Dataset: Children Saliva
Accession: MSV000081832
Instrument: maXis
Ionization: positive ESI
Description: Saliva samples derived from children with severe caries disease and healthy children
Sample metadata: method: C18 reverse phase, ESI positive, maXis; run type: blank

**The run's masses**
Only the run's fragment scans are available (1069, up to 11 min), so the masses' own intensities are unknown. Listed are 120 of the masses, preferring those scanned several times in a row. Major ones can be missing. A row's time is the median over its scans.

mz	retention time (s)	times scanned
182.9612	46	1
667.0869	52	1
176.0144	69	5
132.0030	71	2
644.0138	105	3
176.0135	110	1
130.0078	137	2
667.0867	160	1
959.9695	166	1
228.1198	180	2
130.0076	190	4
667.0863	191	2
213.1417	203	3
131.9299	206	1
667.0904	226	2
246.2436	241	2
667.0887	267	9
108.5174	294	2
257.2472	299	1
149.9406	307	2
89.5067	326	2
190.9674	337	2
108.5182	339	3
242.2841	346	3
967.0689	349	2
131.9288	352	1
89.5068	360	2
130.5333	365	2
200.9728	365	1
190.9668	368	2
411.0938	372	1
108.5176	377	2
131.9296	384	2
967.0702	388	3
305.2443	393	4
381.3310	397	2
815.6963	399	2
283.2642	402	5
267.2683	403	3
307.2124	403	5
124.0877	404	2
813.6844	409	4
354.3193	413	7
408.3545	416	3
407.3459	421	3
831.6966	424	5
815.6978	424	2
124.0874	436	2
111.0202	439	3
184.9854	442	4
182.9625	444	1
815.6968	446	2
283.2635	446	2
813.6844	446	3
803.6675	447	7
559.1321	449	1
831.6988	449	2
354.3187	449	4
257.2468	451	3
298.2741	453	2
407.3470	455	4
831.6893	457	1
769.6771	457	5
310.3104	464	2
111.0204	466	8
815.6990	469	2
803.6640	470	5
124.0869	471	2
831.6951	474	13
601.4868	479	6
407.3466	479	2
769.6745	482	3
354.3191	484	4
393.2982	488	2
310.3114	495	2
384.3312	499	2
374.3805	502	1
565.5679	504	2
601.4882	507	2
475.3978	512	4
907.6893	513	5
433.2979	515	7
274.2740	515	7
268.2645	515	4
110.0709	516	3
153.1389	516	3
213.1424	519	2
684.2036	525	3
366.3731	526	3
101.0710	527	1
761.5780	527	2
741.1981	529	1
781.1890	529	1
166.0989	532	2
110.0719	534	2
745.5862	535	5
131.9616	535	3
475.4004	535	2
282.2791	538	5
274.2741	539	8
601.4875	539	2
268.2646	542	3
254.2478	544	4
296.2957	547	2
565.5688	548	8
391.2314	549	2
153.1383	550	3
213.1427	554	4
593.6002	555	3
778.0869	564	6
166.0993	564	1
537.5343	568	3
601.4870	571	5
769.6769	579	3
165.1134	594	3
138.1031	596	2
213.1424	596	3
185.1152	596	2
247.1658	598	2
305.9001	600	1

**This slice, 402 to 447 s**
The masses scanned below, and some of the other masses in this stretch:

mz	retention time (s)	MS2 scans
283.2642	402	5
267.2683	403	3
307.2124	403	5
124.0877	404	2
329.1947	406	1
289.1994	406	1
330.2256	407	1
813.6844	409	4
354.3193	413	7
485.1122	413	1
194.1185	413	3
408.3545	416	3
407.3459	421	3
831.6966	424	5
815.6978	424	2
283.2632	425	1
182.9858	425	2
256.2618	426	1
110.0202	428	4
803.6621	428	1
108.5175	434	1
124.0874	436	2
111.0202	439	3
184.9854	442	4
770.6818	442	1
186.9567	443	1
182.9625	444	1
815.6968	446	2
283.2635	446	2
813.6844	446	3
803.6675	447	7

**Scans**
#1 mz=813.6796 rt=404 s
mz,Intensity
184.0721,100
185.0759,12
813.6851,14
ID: Tentatively the lipid SM 42:2;O2 (C47H93N2O6P, [M+H]+). A better scan would help confirm this.
Fragment ions:
  184.0721 = C5H15NO4P+
  813.6851 = C47H94N2O6P+ (precursor)

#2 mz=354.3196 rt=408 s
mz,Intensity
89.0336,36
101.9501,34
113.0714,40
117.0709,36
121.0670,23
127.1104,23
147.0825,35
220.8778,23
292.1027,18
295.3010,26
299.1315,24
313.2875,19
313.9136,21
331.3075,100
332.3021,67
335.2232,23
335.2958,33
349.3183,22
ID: No annotation.

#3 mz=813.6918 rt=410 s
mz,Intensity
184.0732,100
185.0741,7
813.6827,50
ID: Tentatively the lipid SM 42:2;O2 (C47H93N2O6P, [M+H]+). A better scan would help confirm this.
Fragment ions:
  184.0732 = C5H15NO4P+
  813.6827 = C47H94N2O6P+ (precursor)

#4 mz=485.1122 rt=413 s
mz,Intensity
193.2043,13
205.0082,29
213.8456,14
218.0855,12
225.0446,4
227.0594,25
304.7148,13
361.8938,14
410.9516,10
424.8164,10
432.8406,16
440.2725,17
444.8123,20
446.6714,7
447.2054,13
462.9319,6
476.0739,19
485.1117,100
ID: Best ion formula, uncertain: C23H21F3N2NaO3S+. This ion alone may not settle the call.

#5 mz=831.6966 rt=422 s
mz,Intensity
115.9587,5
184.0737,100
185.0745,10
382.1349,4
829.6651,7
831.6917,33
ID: Probably SM 42:1;O3, C47H95N2O7P, as [M+H]+. A better scan would help confirm this.
Fragment ions:
  184.0737 = C5H15NO4P+
  831.6917 = C47H96N2O7P+ (precursor)

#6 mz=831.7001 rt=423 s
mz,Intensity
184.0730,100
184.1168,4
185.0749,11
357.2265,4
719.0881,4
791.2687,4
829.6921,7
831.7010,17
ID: Probably SM 42:1;O3, C47H95N2O7P, as [M+H]+. A better scan would help confirm this.
Fragment ions:
  184.0730 = C5H15NO4P+
  831.7010 = C47H96N2O7P+ (precursor)

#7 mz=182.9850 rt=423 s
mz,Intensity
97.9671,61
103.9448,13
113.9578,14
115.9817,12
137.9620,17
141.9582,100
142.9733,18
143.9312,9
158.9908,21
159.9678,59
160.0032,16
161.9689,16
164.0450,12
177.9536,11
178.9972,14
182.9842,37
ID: Reads as iron adduct ion (FeC5H7N2O2+).

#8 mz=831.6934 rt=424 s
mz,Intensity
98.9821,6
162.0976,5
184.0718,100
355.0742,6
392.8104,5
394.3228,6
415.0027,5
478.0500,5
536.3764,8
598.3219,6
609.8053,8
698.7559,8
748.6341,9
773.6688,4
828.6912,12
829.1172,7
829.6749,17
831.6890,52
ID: Tentatively the lipid SM 42:0;O4 (C47H97N2O8P, [M+H-H2O]+).
Fragment ions:
  748.6341 = C46H87NO4P+
  831.6890 = C47H96N2O7P+ (precursor)

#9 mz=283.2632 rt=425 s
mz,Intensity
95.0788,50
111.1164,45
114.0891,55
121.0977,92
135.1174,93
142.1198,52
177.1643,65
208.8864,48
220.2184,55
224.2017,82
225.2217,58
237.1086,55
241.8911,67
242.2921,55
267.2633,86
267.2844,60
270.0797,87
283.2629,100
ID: Likely formula C18H34O2 ([M+H]+, ion C18H35O2+). Much of the strong signal is not assigned to this ion.

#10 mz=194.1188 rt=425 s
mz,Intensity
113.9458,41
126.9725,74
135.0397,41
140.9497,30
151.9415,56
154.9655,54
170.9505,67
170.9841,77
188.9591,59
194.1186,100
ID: Best ion formula, uncertain: C11H16NO2+. A better scan would help confirm this. Much of the strong signal is not assigned to this ion.

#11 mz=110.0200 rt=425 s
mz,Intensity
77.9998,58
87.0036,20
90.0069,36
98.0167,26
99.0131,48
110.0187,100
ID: Likely inorganic or metal-containing ion. A better scan would help confirm this.

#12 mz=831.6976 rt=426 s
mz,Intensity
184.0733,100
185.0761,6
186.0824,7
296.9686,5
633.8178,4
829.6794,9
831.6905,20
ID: Likely formula C47H95N2O7P ([M+H]+, ion C47H96N2O7P+). A better scan would help confirm this.
Fragment ions:
  184.0733 = C5H15NO4P+
  831.6905 = C47H96N2O7P+ (precursor)

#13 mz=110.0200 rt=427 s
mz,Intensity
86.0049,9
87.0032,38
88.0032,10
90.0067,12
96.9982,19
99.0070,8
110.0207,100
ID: Likely inorganic or metal-containing ion. A better scan would help confirm this.

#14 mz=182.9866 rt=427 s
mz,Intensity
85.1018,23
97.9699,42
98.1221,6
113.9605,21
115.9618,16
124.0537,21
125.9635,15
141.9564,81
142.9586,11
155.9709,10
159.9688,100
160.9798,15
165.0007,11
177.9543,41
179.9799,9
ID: Likely inorganic or metal-containing ion. A better scan would help confirm this.

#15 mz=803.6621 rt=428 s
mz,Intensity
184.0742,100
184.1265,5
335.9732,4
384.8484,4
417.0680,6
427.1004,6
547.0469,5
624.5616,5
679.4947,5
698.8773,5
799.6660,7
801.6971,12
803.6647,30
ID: Tentatively the lipid SM 40:1;O3 (C45H91N2O7P, [M+H]+).
Fragment ions:
  184.0742 = C5H15NO4P+
  803.6647 = C45H92N2O7P+ (precursor)

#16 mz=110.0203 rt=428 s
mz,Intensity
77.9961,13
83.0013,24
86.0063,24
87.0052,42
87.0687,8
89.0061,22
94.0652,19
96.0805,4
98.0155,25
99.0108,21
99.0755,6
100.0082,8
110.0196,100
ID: Not annotated.

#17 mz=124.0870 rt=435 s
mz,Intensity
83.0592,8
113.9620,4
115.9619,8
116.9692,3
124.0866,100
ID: Best ion formula, uncertain: C6H10N3+.

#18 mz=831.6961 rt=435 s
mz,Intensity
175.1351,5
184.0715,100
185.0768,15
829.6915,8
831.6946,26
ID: Likely formula C47H95N2O7P ([M+H]+, ion C47H96N2O7P+).

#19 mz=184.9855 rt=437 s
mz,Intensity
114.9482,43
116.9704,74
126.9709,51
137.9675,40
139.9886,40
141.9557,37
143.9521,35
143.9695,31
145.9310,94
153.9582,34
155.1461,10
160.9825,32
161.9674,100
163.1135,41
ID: Likely inorganic or metal-containing ion. A better scan would help confirm this.

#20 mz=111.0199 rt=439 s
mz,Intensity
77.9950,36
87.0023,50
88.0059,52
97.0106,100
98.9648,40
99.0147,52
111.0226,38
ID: Best ion formula, uncertain: C2H8O3P+. A better scan would help confirm this. Much of the strong signal is not assigned to this ion.

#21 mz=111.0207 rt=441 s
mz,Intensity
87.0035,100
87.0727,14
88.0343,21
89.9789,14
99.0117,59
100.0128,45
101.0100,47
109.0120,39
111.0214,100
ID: Best ion formula, uncertain: C2H8O3P+. Much of the strong signal is not assigned to this ion.

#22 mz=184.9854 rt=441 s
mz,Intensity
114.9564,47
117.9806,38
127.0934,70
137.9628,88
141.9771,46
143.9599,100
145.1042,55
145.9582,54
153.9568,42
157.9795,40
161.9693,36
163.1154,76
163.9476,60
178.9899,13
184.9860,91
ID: Likely inorganic or metal-containing ion. A better scan would help confirm this.

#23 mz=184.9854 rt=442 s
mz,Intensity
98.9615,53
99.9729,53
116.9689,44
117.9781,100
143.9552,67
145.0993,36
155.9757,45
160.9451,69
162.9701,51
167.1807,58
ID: Likely inorganic or metal-containing ion. A better scan would help confirm this.

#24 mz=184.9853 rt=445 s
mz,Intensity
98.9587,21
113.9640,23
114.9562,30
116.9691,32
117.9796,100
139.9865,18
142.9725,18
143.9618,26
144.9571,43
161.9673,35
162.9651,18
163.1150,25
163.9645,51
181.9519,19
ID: Likely inorganic or metal-containing ion. A better scan would help confirm this.

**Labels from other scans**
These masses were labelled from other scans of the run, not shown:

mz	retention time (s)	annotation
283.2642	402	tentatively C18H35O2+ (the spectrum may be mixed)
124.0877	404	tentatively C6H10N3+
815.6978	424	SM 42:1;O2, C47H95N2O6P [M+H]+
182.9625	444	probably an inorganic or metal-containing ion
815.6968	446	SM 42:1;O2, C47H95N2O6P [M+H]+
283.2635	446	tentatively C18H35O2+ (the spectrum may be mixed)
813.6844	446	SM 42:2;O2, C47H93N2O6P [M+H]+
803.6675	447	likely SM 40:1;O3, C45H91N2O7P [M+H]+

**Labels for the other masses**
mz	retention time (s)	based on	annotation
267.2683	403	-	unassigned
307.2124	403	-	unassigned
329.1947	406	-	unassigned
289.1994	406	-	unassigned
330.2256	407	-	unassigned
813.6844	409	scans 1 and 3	tentatively SM 42:2;O2, C47H93N2O6P [M+H]+
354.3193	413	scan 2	unassigned
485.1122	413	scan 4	tentatively C23H21F3N2NaO3S+
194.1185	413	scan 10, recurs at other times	tentatively C11H16NO2+ (the spectrum may be mixed) (perhaps background, or a peak's tail)
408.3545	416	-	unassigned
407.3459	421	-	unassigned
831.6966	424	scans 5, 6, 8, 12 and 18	likely SM 42:1;O3, C47H95N2O7P [M+H]+
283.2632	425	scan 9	probably C18H34O2 [M+H]+ (the spectrum may be mixed)
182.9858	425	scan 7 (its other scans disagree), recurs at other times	probably an iron adduct ion (perhaps background, or a peak's tail)
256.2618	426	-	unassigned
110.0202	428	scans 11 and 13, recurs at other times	probably an inorganic or metal-containing ion (perhaps background, or a peak's tail)
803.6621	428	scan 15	tentatively SM 40:1;O3, C45H91N2O7P [M+H]+
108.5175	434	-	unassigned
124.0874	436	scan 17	tentatively C6H10N3+
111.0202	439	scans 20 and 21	tentatively C2H8O3P+ (the spectrum may be mixed)
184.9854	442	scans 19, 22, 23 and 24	probably an inorganic or metal-containing ion
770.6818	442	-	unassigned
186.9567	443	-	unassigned